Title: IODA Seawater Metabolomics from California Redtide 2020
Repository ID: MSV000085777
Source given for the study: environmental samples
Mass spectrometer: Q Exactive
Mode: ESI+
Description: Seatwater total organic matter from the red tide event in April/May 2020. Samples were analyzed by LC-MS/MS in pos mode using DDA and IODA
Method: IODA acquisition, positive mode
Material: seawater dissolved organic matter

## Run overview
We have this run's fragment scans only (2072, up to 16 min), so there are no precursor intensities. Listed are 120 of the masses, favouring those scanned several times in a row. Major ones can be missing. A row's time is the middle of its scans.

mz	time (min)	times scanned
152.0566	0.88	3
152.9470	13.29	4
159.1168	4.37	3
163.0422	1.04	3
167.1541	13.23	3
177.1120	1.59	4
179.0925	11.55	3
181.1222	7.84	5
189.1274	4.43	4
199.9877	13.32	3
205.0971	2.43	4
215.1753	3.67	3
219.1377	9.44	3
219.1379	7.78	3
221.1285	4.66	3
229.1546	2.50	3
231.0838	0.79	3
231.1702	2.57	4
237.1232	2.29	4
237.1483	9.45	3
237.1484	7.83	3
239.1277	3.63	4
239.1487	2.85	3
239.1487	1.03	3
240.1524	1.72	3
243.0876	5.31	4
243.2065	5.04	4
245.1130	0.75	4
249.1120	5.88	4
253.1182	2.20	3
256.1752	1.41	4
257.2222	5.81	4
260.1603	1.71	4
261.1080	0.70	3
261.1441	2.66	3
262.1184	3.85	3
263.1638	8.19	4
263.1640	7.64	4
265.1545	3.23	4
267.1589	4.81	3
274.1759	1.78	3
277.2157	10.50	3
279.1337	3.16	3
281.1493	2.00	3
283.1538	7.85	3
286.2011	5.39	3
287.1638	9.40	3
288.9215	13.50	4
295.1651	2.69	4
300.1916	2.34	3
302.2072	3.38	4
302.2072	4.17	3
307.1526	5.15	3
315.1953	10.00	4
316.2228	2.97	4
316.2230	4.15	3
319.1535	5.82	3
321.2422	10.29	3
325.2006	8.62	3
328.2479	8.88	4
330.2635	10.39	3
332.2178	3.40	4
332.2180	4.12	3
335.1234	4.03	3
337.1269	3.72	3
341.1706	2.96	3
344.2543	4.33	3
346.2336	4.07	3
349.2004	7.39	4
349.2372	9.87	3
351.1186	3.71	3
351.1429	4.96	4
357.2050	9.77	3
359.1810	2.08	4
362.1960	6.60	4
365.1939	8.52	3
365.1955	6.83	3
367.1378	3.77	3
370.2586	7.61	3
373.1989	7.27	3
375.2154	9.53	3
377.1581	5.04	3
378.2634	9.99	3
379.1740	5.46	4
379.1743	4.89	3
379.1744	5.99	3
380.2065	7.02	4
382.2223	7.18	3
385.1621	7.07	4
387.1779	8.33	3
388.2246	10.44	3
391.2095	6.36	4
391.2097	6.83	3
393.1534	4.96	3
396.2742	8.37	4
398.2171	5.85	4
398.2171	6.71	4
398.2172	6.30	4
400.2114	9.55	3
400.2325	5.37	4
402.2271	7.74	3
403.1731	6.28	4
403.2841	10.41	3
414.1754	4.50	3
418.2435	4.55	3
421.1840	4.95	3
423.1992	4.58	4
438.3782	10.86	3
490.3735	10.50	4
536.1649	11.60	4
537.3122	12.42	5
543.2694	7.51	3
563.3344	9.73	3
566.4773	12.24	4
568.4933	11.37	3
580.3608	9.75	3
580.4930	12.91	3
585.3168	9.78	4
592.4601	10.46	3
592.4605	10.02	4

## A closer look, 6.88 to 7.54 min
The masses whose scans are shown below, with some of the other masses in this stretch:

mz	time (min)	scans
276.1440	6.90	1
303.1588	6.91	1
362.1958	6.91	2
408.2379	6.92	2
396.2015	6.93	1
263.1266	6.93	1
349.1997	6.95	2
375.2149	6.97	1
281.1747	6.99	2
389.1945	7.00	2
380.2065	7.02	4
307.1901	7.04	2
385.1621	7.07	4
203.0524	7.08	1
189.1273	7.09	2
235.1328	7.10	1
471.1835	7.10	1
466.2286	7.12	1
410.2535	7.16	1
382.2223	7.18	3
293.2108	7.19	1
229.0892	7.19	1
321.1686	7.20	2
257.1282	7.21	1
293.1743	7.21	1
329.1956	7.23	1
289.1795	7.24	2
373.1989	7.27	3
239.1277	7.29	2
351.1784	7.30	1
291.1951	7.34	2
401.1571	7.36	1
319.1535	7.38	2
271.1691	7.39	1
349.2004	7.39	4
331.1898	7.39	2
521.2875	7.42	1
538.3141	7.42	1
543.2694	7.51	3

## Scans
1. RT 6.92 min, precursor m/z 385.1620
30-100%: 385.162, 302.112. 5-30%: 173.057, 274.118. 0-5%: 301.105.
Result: Tentative composition C20H26NaO6+. Confidence 0.73.
Annotated peaks: m/z 385.162 C20H26NaO6+ (precursor); m/z 302.112 C15H19NaO5+•; m/z 274.118 C14H19NaO4+•; m/z 173.057 C9H10NaO2+

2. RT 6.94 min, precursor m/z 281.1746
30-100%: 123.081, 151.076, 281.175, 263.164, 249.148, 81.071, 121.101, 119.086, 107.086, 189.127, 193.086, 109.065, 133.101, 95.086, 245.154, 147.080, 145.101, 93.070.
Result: The ion is C16H25O4+. Confidence 1.00.
Annotated peaks: m/z 281.175 C16H25O4+ (precursor); m/z 263.164 C16H23O3+ (H2O lost); m/z 249.148 C15H21O3+ (CH4O lost); m/z 245.154 C16H21O2+ (2 H2O lost); m/z 193.086 C11H13O3+ (C5H12O lost); m/z 189.127 C13H17O+ (C3H8O3 lost); m/z 151.076 C9H11O2+ (C7H14O2 lost); m/z 147.080 C10H11O+ (C6H14O3 lost); m/z 119.086 C9H11+ (C7H14O4 lost); m/z 109.065 C7H9O+ (C9H16O3 lost); m/z 107.086 C8H11+ (C8H14O4 lost); m/z 95.086 C7H11+ (C9H14O4 lost); m/z 93.070 C7H9+ (C9H16O4 lost); m/z 81.071 C6H9+

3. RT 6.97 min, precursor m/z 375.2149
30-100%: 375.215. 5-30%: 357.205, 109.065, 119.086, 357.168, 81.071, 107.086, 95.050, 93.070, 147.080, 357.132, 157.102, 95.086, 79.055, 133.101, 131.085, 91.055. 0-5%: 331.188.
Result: Tentative composition C22H31O5+. A better scan would help confirm this. Confidence 0.70.
Annotated peaks: m/z 375.215 C22H31O5+ (precursor); m/z 157.102 C12H13+; m/z 147.080 C10H11O+; m/z 119.086 C9H11+; m/z 109.065 C7H9O+; m/z 107.086 C8H11+; m/z 95.086 C7H11+; m/z 95.050 C6H7O+; m/z 93.070 C7H9+; m/z 91.055 C7H7+; m/z 81.071 C6H9+; m/z 79.055 C6H7+

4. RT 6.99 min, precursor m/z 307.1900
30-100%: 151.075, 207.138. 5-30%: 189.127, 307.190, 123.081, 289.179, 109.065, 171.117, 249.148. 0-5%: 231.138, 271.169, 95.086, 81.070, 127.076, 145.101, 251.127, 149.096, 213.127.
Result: The ion is C18H27O4+. Confidence 1.00.
Annotated peaks: m/z 307.190 C18H27O4+ (precursor); m/z 289.179 C18H25O3+ (H2O lost); m/z 271.169 C18H23O2+ (2 H2O lost); m/z 249.148 C15H21O3+ (C3H6O lost); m/z 231.138 C15H19O2+ (C3H8O2 lost); m/z 207.138 C13H19O2+ (C5H8O2 lost); m/z 189.127 C13H17O+ (C5H10O3 lost); m/z 171.117 C13H15+ (C5H12O4 lost); m/z 151.075 C9H11O2+ (C9H16O2 lost); m/z 109.065 C7H9O+ (C11H18O3 lost); m/z 95.086 C7H11+; m/z 81.070 C6H9+

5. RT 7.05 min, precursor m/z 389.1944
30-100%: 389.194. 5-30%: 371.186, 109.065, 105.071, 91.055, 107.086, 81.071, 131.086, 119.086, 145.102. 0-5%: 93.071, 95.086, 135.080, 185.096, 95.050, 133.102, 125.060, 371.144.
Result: Tentative formulas, best first: C22H29O6+, score 0.84. If C22H29O6+: peaks explained: 371.186 C22H27O5+, 185.096 C13H13O+, 125.060 C7H9O2+, 119.086 C9H11+, 109.065 C7H9O+, 107.086 C8H11+, 105.071 C8H9+, 95.086 C7H11+, 95.050 C6H7O+, 93.071 C7H9+, 91.055 C7H7+, 81.071 C6H9+. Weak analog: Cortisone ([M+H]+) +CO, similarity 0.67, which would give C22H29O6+.

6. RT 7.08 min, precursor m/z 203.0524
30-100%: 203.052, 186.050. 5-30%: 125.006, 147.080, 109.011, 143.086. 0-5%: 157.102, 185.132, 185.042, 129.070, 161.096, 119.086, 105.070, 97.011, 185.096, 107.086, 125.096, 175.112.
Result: The ion is C12H11OS+. Confidence 1.00.
Annotated peaks: m/z 203.052 C12H11OS+ (precursor); m/z 186.050 C12H10S+•; m/z 185.042 C12H9S+ (H2O lost); m/z 143.086 C11H11+ (COS lost); m/z 129.070 C10H9+ (C2H2OS lost); m/z 125.006 C6H5OS+ (C6H6 lost); m/z 109.011 C6H5S+ (C6H6O lost); m/z 105.070 C8H9+ (C4H2OS lost); m/z 97.011 C5H5S+ (C7H6O lost)

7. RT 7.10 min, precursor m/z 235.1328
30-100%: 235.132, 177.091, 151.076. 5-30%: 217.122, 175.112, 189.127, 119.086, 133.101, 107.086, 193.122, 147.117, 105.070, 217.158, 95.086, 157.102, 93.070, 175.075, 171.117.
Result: The ion is C14H19O3+. Confidence 1.00.
Annotated peaks: m/z 235.132 C14H19O3+ (precursor); m/z 217.122 C14H17O2+ (H2O lost); m/z 193.122 C12H17O2+ (C2H2O lost); m/z 189.127 C13H17O+ (CH2O2 lost); m/z 177.091 C11H13O2+ (C3H6O lost); m/z 175.112 C12H15O+ (C2H4O2 lost); m/z 175.075 C11H11O2+ (C3H8O lost); m/z 171.117 C13H15+ (CH2O2 + H2O lost); m/z 157.102 C12H13+ (C2H6O3 lost); m/z 151.076 C9H11O2+ (C5H8O lost); m/z 147.117 C11H15+ (C3H4O3 lost); m/z 119.086 C9H11+ (C5H8O3 lost); m/z 107.086 C8H11+ (C6H8O3 lost); m/z 105.070 C8H9+ (C6H10O3 lost); m/z 95.086 C7H11+ (C7H8O3 lost); m/z 93.070 C7H9+ (C7H10O3 lost)

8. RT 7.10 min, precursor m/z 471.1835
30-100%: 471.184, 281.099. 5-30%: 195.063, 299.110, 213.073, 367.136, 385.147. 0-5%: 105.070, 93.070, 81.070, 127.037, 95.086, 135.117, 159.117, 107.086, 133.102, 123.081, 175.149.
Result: Likely CC(O)CC(=O)OC(C)CC(=O)OC(C)CC(=O)OC(C)CC(=O)OC(C)CC(=O)O (C20H32O11, [M+Na]+). Confidence 0.77.
Structure candidates for C20H32O11 [M+Na]+, most likely first: CC(O)CC(=O)OC(C)CC(=O)OC(C)CC(=O)OC(C)CC(=O)OC(C)CC(=O)O: 77%; not listed: 23%
Annotated peaks: m/z 471.184 C20H32NaO11+ (precursor); m/z 385.147 C16H26NaO9+ (C4H6O2 lost); m/z 367.136 C16H24NaO8+ (C4H8O3 lost); m/z 299.110 C12H20NaO7+ (C8H12O4 lost); m/z 281.099 C12H18NaO6+ (C8H14O5 lost); m/z 213.073 C8H14NaO5+; m/z 195.063 C8H12NaO4+

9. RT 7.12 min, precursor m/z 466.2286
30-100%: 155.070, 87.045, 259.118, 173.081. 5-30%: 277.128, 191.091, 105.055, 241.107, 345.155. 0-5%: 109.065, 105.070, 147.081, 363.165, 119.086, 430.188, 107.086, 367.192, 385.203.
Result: Comes out with scan 8, and together they fit one molecule, C20H32O11, as [M+Na]+ there and [M+NH4]+ here. Likely CC(O)CC(=O)OC(C)CC(=O)OC(C)CC(=O)OC(C)CC(=O)OC(C)CC(=O)O (C20H32O11, [M+NH4]+). Confidence 0.72.
Structure candidates for C20H32O11 [M+NH4]+, most likely first: CC(O)CC(=O)OC(C)CC(=O)OC(C)CC(=O)OC(C)CC(=O)OC(C)CC(=O)O: 72%; not listed: 28%
Annotated peaks: m/z 345.155 C16H25O8+ (C4H11NO3 lost); m/z 277.128 C12H21O7+ (C8H15NO4 lost); m/z 259.118 C12H19O6+; m/z 241.107 C12H17O5+; m/z 191.091 C8H15O5+; m/z 173.081 C8H13O4+; m/z 155.070 C8H11O3+; m/z 109.065 C7H9O+; m/z 105.070 C8H9+; m/z 105.055 C4H9O3+; m/z 87.045 C4H7O2+

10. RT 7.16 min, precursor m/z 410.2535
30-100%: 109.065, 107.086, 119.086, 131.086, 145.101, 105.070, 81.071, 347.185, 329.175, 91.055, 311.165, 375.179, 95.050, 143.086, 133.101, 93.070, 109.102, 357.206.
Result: Likely formula C22H32O6 ([M+NH4]+, ion C22H36NO6+). Confidence 0.97.
Structure candidates for C22H32O6 [M+NH4]+, most likely first: 11-Hydroperoxy-H4-neuroprostane, CCC=CCC=CCC=CCC(C=CC1C2CC(OO2)C1CCC(=O)O)OO: 15%; CCOC1OC(O)C23CCC(C)C(C)(CCC4=CC(=O)OC4)C2CCC2OC213: 13%; not listed: 72%
Annotated peaks: m/z 357.206 C22H29O4+ (2 H2O + NH3 lost); m/z 347.185 C20H27O5+; m/z 329.175 C20H25O4+; m/z 311.165 C20H23O3+; m/z 143.086 C11H11+; m/z 119.086 C9H11+; m/z 109.102 C8H13+; m/z 109.065 C7H9O+; m/z 107.086 C8H11+; m/z 105.070 C8H9+; m/z 95.050 C6H7O+; m/z 93.070 C7H9+; m/z 91.055 C7H7+; m/z 81.071 C6H9+

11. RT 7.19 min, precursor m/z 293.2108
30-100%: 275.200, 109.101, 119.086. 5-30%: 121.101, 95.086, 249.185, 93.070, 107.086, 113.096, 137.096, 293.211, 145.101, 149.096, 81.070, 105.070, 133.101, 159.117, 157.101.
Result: The ion is C18H29O3+. Confidence 1.00.
Annotated peaks: m/z 293.211 C18H29O3+ (precursor); m/z 275.200 C18H27O2+ (H2O lost); m/z 249.185 C16H25O2+ (C2H4O lost); m/z 159.117 C12H15+ (C6H14O3 lost); m/z 157.101 C12H13+; m/z 149.096 C10H13O+ (C8H16O2 lost); m/z 137.096 C9H13O+ (C9H16O2 lost); m/z 119.086 C9H11+ (C9H18O3 lost); m/z 113.096 C7H13O+ (C11H16O2 lost); m/z 109.101 C8H13+ (C10H16O3 lost); m/z 107.086 C8H11+ (C10H18O3 lost); m/z 105.070 C8H9+ (C10H20O3 lost); m/z 95.086 C7H11+ (C11H18O3 lost); m/z 93.070 C7H9+; m/z 81.070 C6H9+

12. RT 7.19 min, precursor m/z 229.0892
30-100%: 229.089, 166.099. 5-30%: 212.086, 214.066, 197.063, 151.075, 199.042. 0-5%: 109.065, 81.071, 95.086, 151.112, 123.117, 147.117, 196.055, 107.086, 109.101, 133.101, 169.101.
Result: The ion is C11H17O3S+. Confidence 0.97.
Annotated peaks: m/z 229.089 C11H17O3S+ (precursor); m/z 214.066 C10H14O3S+•; m/z 212.086 C11H16O2S+•; m/z 199.042 C9H11O3S+ (C2H6 lost); m/z 197.063 C10H13O2S+ (CH4O lost); m/z 166.099 C10H14O2+•; m/z 151.112 C10H15O+ (CH2O2S lost); m/z 151.075 C9H11O2+ (C2H6OS lost); m/z 147.117 C11H15+ (H2O3S lost); m/z 123.117 C9H15+ (C2H2O3S lost); m/z 109.101 C8H13+ (C3H4O3S lost); m/z 109.065 C7H9O+ (C4H8O2S lost); m/z 107.086 C8H11+ (C3H6O3S lost); m/z 95.086 C7H11+ (C4H6O3S lost); m/z 81.071 C6H9+ (C5H8O3S lost)

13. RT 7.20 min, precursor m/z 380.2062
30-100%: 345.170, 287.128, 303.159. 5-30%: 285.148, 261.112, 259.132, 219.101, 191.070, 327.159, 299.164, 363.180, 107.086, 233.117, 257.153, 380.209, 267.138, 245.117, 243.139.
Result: Likely formula C20H26O6 ([M+NH4]+, ion C20H30NO6+). Confidence 0.97.
Annotated peaks: m/z 380.209 C20H30NO6+ (precursor); m/z 363.180 C20H27O6+ (NH3 lost); m/z 345.170 C20H25O5+ (H2O + NH3 lost); m/z 327.159 C20H23O4+ (2 H2O + NH3 lost); m/z 303.159 C18H23O4+ (C2H7NO2 lost); m/z 299.164 C19H23O3+; m/z 287.128 C17H19O4+; m/z 285.148 C18H21O3+; m/z 267.138 C18H19O2+; m/z 261.112 C15H17O4+ (C5H13NO2 lost); m/z 259.132 C16H19O3+ (C4H11NO3 lost); m/z 257.153 C17H21O2+ (C3H9NO4 lost); m/z 245.117 C15H17O3+ (C5H13NO3 lost); m/z 243.139 C16H19O2+ (C4H11NO4 lost); m/z 219.101 C13H15O3+ (C7H15NO3 lost); m/z 191.070 C11H11O3+ (C9H19NO3 lost); m/z 107.086 C8H11+

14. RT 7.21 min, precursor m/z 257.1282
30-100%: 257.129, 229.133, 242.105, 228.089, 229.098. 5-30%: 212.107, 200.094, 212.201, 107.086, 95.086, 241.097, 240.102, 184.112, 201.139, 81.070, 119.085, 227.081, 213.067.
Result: The ion is C15H17N2O2+. Confidence 1.00.
Annotated peaks: m/z 257.129 C15H17N2O2+ (precursor); m/z 242.105 C14H14N2O2+•; m/z 241.097 C14H13N2O2+ (CH4 lost); m/z 240.102 C15H14NO2+ (NH3 lost); m/z 229.133 C14H17N2O+ (CO lost); m/z 229.098 C13H13N2O2+ (C2H4 lost); m/z 228.089 C13H12N2O2+•; m/z 227.081 C13H11N2O2+ (C2H6 lost); m/z 213.067 C12H9N2O2+ (C3H8 lost); m/z 212.107 C14H14NO+ (CH3NO lost); m/z 201.139 C13H17N2+ (C2O2 lost); m/z 200.094 C12H12N2O+•; m/z 184.112 C13H14N+ (C2H3NO2 lost); m/z 119.085 C9H11+ (C6H6N2O2 lost); m/z 107.086 C8H11+ (C7H6N2O2 lost); m/z 95.086 C7H11+ (C8H6N2O2 lost); m/z 81.070 C6H9+ (C9H8N2O2 lost)

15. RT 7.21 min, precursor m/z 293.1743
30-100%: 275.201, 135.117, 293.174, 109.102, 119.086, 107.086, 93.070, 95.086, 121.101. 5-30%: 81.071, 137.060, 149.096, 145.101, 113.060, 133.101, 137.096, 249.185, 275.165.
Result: The ion is C17H25O4+. Confidence 0.99.
Annotated peaks: m/z 293.174 C17H25O4+ (precursor); m/z 275.165 C17H23O3+ (H2O lost); m/z 249.185 C16H25O2+ (CO2 lost); m/z 149.096 C10H13O+ (C7H12O3 lost); m/z 137.096 C9H13O+ (C8H12O3 lost); m/z 137.060 C8H9O2+ (C9H16O2 lost); m/z 135.117 C10H15+ (C7H10O4 lost); m/z 119.086 C9H11+ (C8H14O4 lost); m/z 113.060 C6H9O2+ (C11H16O2 lost); m/z 109.102 C8H13+ (C9H12O4 lost); m/z 107.086 C8H11+ (C9H14O4 lost); m/z 95.086 C7H11+ (C10H14O4 lost); m/z 93.070 C7H9+; m/z 81.071 C6H9+

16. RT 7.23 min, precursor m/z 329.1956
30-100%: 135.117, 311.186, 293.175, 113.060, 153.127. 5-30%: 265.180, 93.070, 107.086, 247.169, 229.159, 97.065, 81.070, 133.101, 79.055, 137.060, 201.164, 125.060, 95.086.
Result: The ion is C17H29O6+. Confidence 0.99.
Annotated peaks: m/z 311.186 C17H27O5+ (H2O lost); m/z 293.175 C17H25O4+ (2 H2O lost); m/z 265.180 C16H25O3+ (CH2O2 + H2O lost); m/z 247.169 C16H23O2+; m/z 229.159 C16H21O+; m/z 201.164 C15H21+; m/z 153.127 C10H17O+ (C7H12O5 lost); m/z 137.060 C8H9O2+ (C9H20O4 lost); m/z 135.117 C10H15+ (C7H14O6 lost); m/z 125.060 C7H9O2+; m/z 113.060 C6H9O2+; m/z 107.086 C8H11+; m/z 97.065 C6H9O+; m/z 95.086 C7H11+; m/z 93.070 C7H9+; m/z 81.070 C6H9+; m/z 79.055 C6H7+

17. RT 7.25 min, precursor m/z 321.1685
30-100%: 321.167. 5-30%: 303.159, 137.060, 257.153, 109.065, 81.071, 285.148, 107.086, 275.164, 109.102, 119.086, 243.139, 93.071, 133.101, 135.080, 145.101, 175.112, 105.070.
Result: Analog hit: artemisinin | CC1CCC2C(C)C(=O)OC3OC4(C)CCC1C32OO4 | [M+H-H2O]+ | delta +56.0262 | +C3H4O. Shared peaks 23, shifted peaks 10. That gives C18H25O5+. Treat the relationship as a lead only.
Annotated peaks: m/z 321.167 C18H25O5+ (precursor); m/z 303.159 C18H23O4+ (H2O lost); m/z 285.148 C18H21O3+ (2 H2O lost); m/z 275.164 C17H23O3+ (CH2O2 lost); m/z 257.153 C17H21O2+ (CH2O2 + H2O lost); m/z 243.139 C16H19O2+ (C2H6O3 lost); m/z 175.112 C12H15O+ (C6H10O4 lost); m/z 119.086 C9H11+; m/z 109.065 C7H9O+; m/z 107.086 C8H11+; m/z 105.070 C8H9+; m/z 93.071 C7H9+; m/z 81.071 C6H9+

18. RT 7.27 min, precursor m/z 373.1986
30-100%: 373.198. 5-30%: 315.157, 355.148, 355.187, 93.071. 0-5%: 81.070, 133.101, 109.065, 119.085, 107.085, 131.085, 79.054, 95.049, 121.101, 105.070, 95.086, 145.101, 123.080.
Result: Tentative composition C20H30NaO5+. Confidence 0.65.
Annotated peaks: m/z 373.198 C20H30NaO5+ (precursor); m/z 355.187 C20H28NaO4+ (H2O lost); m/z 315.157 C17H24NaO4+ (C3H6O lost); m/z 119.085 C9H11+; m/z 109.065 C7H9O+; m/z 107.085 C8H11+; m/z 105.070 C8H9+; m/z 95.086 C7H11+; m/z 95.049 C6H7O+; m/z 93.071 C7H9+; m/z 81.070 C6H9+; m/z 79.054 C6H7+

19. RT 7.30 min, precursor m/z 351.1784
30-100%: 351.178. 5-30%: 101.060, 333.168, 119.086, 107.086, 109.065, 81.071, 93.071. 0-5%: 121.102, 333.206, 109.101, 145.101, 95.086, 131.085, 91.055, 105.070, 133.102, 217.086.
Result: Neutral losses: H2O to 333.168. By mass alone: 119.086 C9H11+, 109.101 C8H13+, 109.065 C7H9O+, 107.086 C8H11+, 105.070 C8H9+, 101.060 C5H9O2+, 95.086 C7H11+, 91.055 C7H7+. Commonly read as 91.055 (benzyl or tropylium), though other structures fit.

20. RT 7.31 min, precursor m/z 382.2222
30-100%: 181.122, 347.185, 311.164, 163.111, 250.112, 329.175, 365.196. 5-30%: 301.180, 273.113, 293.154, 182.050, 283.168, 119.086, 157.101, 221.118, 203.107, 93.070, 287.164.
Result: Likely formula C20H28O6 ([M+NH4]+, ion C20H32NO6+). Confidence 0.97.
Annotated peaks: m/z 365.196 C20H29O6+ (NH3 lost); m/z 347.185 C20H27O5+ (H2O + NH3 lost); m/z 329.175 C20H25O4+ (2 H2O + NH3 lost); m/z 311.164 C20H23O3+; m/z 301.180 C19H25O3+; m/z 293.154 C20H21O2+; m/z 287.164 C18H23O3+; m/z 221.118 C13H17O3+ (C7H15NO3 lost); m/z 203.107 C13H15O2+ (C7H17NO4 lost); m/z 181.122 C11H17O2+; m/z 163.111 C11H15O+; m/z 157.101 C12H13+; m/z 119.086 C9H11+; m/z 93.070 C7H9+

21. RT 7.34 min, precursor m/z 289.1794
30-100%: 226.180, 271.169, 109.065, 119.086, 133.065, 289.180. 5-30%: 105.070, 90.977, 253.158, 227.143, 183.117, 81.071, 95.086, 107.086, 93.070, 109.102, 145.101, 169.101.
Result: The ion is C18H25O3+. Confidence 1.00.
Annotated peaks: m/z 289.180 C18H25O3+ (precursor); m/z 271.169 C18H23O2+ (H2O lost); m/z 253.158 C18H21O+ (2 H2O lost); m/z 227.143 C16H19O+ (C2H6O2 lost); m/z 183.117 C14H15+ (C4H10O3 lost); m/z 169.101 C13H13+ (C5H12O3 lost); m/z 133.065 C9H9O+ (C9H16O2 lost); m/z 119.086 C9H11+ (C9H14O3 lost); m/z 109.102 C8H13+ (C10H12O3 lost); m/z 109.065 C7H9O+ (C11H16O2 lost); m/z 107.086 C8H11+ (C10H14O3 lost); m/z 105.070 C8H9+ (C10H16O3 lost); m/z 95.086 C7H11+ (C11H14O3 lost); m/z 93.070 C7H9+ (C11H16O3 lost); m/z 81.071 C6H9+

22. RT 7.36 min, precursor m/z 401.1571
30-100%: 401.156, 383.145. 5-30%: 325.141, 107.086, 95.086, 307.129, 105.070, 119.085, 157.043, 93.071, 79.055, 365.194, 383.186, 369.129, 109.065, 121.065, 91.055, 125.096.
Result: Tentative composition C20H26NaO7+. Confidence 0.88.
Annotated peaks: m/z 401.156 C20H26NaO7+ (precursor); m/z 325.141 C18H22NaO4+ (C2H4O3 lost); m/z 125.096 C8H13O+; m/z 121.065 C8H9O+; m/z 119.085 C9H11+; m/z 109.065 C7H9O+; m/z 107.086 C8H11+; m/z 105.070 C8H9+; m/z 95.086 C7H11+; m/z 93.071 C7H9+; m/z 91.055 C7H7+; m/z 79.055 C6H7+

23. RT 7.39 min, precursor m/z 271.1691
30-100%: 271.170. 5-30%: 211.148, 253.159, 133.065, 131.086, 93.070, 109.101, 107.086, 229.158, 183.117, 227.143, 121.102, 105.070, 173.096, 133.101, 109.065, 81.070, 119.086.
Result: The ion is C18H23O2+. Confidence 0.99.
Annotated peaks: m/z 271.170 C18H23O2+ (precursor); m/z 253.159 C18H21O+ (H2O lost); m/z 227.143 C16H19O+ (C2H4O lost); m/z 211.148 C16H19+ (C2H4O2 lost); m/z 183.117 C14H15+ (C4H8O2 lost); m/z 173.096 C12H13O+ (C6H10O lost); m/z 133.065 C9H9O+ (C9H14O lost); m/z 119.086 C9H11+ (C9H12O2 lost); m/z 109.101 C8H13+ (C10H10O2 lost); m/z 109.065 C7H9O+ (C11H14O lost); m/z 107.086 C8H11+ (C10H12O2 lost); m/z 105.070 C8H9+ (C10H14O2 lost); m/z 93.070 C7H9+ (C11H14O2 lost); m/z 81.070 C6H9+ (C12H14O2 lost)

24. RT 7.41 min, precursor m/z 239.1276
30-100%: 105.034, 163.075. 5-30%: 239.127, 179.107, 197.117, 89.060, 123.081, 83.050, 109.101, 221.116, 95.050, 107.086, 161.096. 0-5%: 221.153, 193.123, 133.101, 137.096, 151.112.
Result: Likely formula C13H18O4 ([M+H]+, ion C13H19O4+). Confidence 0.96. Likely class: Benzene and substituted derivatives.
Annotated peaks: m/z 239.127 C13H19O4+ (precursor); m/z 197.117 C11H17O3+ (C2H2O lost); m/z 193.123 C12H17O2+ (CH2O2 lost); m/z 179.107 C11H15O2+ (C2H4O2 lost); m/z 163.075 C10H11O2+ (C3H8O2 lost); m/z 161.096 C11H13O+ (C2H6O3 lost); m/z 137.096 C9H13O+ (C4H6O3 lost); m/z 109.101 C8H13+ (C5H6O4 lost); m/z 107.086 C8H11+ (C5H8O4 lost); m/z 105.034 C7H5O+ (C6H14O3 lost); m/z 95.050 C6H7O+ (C7H12O3 lost); m/z 89.060 C4H9O2+ (C9H10O2 lost); m/z 83.050 C5H7O+ (C8H12O3 lost)

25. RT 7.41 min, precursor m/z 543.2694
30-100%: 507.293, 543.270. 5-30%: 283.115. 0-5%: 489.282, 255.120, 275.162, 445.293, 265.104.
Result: Tentative composition C26H45ClNaO8+. Confidence 0.68.
Annotated peaks: m/z 543.270 C26H45ClNaO8+ (precursor); m/z 507.293 C26H44NaO8+ (HCl lost); m/z 283.115 C12H20NaO6+; m/z 255.120 C11H20NaO5+

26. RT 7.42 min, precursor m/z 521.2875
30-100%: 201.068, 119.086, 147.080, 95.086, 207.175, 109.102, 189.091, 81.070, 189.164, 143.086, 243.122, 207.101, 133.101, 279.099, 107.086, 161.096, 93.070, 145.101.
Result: By mass alone: 143.086 C11H11+, 119.086 C9H11+, 109.102 C8H13+, 107.086 C8H11+, 95.086 C7H11+, 93.070 C7H9+, 81.070 C6H9+.

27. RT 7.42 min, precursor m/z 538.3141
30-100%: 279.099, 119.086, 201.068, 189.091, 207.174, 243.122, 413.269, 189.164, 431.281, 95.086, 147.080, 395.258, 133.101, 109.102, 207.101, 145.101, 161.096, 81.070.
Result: Tentative formulas, best first: C25H49NO9P+, score 0.54. The first would be C25H48NO9P as [M+H]+. If C25H49NO9P+: peaks explained: 279.099 C11H20O6P+, 243.122 C12H19O5+, 207.174 C14H23O+, 207.101 C12H15O3+, 201.068 C9H14O3P+, 189.164 C14H21+, 189.091 C12H13O2+, 161.096 C11H13O+, 147.080 C10H11O+, 119.086 C9H11+, 109.102 C8H13+, 95.086 C7H11+, 81.070 C6H9+.

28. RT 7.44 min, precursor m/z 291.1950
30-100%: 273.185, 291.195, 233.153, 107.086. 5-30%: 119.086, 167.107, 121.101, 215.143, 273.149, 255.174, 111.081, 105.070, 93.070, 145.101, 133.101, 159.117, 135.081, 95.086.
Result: Likely formula C18H26O3 ([M+H]+, ion C18H27O3+). Confidence 0.78.
Annotated peaks: m/z 291.195 C18H27O3+ (precursor); m/z 273.185 C18H25O2+ (H2O lost); m/z 255.174 C18H23O+ (2 H2O lost); m/z 233.153 C15H21O2+ (C3H6O lost); m/z 215.143 C15H19O+ (C3H8O2 lost); m/z 167.107 C10H15O2+ (C8H12O lost); m/z 159.117 C12H15+ (C6H12O3 lost); m/z 119.086 C9H11+ (C9H16O3 lost); m/z 111.081 C7H11O+ (C11H16O2 lost); m/z 107.086 C8H11+ (C10H16O3 lost); m/z 105.070 C8H9+ (C10H18O3 lost); m/z 95.086 C7H11+ (C11H16O3 lost); m/z 93.070 C7H9+ (C11H18O3 lost)

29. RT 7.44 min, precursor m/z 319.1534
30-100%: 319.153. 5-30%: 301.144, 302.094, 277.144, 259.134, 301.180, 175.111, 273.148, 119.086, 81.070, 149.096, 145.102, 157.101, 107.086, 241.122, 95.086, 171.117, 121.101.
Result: The ion is C18H23O5+. Confidence 0.99.
Structure candidates for C18H22O5 [M+H]+, most likely first: Laurycolactone A, CC1=CC(=O)C2(C)C1CC(=O)C1(C)C3C(=O)OC(C3C)C(O)C21: 12%; 3-hydroxy-5,17-dioxo-4,5-secoestra-2,10-diene-3-oic acid, CC12CCC3C(=CC=C(O)C(=O)O)C(=O)CCC3C1CCC2=O: 3%; not listed: 85%
Annotated peaks: m/z 319.153 C18H23O5+ (precursor); m/z 301.144 C18H21O4+ (H2O lost); m/z 277.144 C16H21O4+ (C2H2O lost); m/z 273.148 C17H21O3+ (CH2O2 lost); m/z 259.134 C16H19O3+ (C2H4O2 lost); m/z 241.122 C16H17O2+ (C2H6O3 lost); m/z 175.111 C12H15O+ (C6H8O4 lost); m/z 171.117 C13H15+ (C5H8O5 lost); m/z 157.101 C12H13+ (C6H10O5 lost); m/z 149.096 C10H13O+ (C8H10O4 lost); m/z 119.086 C9H11+; m/z 107.086 C8H11+; m/z 95.086 C7H11+; m/z 81.070 C6H9+

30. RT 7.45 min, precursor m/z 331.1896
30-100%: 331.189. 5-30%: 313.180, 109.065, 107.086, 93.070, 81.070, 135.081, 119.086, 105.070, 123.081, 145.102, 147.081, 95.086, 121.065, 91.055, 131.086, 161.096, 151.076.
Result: The ion is C20H27O4+. Confidence 0.99.
Annotated peaks: m/z 331.189 C20H27O4+ (precursor); m/z 313.180 C20H25O3+ (H2O lost); m/z 161.096 C11H13O+ (C9H14O3 lost); m/z 151.076 C9H11O2+ (C11H16O2 lost); m/z 147.081 C10H11O+ (C10H16O3 lost); m/z 121.065 C8H9O+; m/z 119.086 C9H11+; m/z 109.065 C7H9O+; m/z 107.086 C8H11+; m/z 105.070 C8H9+; m/z 95.086 C7H11+; m/z 93.070 C7H9+; m/z 91.055 C7H7+; m/z 81.070 C6H9+

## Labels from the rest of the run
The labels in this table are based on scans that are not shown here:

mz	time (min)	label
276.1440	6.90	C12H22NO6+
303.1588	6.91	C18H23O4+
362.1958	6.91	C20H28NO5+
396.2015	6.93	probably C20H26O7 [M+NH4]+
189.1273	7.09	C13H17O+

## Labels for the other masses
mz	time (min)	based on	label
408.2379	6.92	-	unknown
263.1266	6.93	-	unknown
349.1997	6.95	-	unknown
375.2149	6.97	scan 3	tentatively C22H31O5+
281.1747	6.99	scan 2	C16H25O4+
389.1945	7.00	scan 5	unknown
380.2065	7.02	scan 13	probably C20H26O6 [M+NH4]+
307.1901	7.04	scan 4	C18H27O4+
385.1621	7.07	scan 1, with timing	probably [M+Na]+ of the molecule that gives 380.2065 (C20H26O6)
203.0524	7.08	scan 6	C12H11OS+
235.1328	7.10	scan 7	C14H19O3+
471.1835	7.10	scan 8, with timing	probably [M+Na]+ of the molecule that gives 466.2286 (C20H32O11)
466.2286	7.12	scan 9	likely CC(O)CC(=O)OC(C)CC(=O)OC(C)CC(=O)OC(C)CC(=O)OC(C)CC(=O)O, C20H32O11 [M+NH4]+
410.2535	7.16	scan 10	probably C22H32O6 [M+NH4]+
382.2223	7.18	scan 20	probably C20H28O6 [M+NH4]+
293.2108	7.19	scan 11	C18H29O3+
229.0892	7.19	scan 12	C11H17O3S+
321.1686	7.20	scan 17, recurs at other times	C18H25O5+ (perhaps background, or a peak's tail)
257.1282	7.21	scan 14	C15H17N2O2+
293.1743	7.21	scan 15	C17H25O4+
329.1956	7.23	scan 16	C17H29O6+
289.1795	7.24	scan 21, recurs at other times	C18H25O3+ (perhaps background, or a peak's tail)
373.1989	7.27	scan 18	tentatively C20H30NaO5+
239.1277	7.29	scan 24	probably C13H18O4 [M+H]+
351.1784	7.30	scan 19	unknown
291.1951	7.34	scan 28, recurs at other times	probably C18H26O3 [M+H]+ (perhaps background, or a peak's tail)
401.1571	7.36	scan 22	tentatively C20H26NaO7+
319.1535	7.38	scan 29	C18H23O5+
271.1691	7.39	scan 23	C18H23O2+
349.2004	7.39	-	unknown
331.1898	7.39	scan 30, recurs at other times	C20H27O4+ (perhaps background, or a peak's tail)
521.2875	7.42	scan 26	unknown
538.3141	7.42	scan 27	unknown
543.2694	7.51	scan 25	tentatively C26H45ClNaO8+

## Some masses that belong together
- At 7.02 min, 2 masses probably come from one molecule, C20H26O6: 380.2065 [M+NH4]+ and 385.1621 [M+Na]+.
- At 7.12 min, 2 masses probably come from one molecule, likely CC(O)CC(=O)OC(C)CC(=O)OC(C)CC(=O)OC(C)CC(=O)OC(C)CC(=O)O (C20H32O11): 466.2286 [M+NH4]+ and 471.1835 [M+Na]+.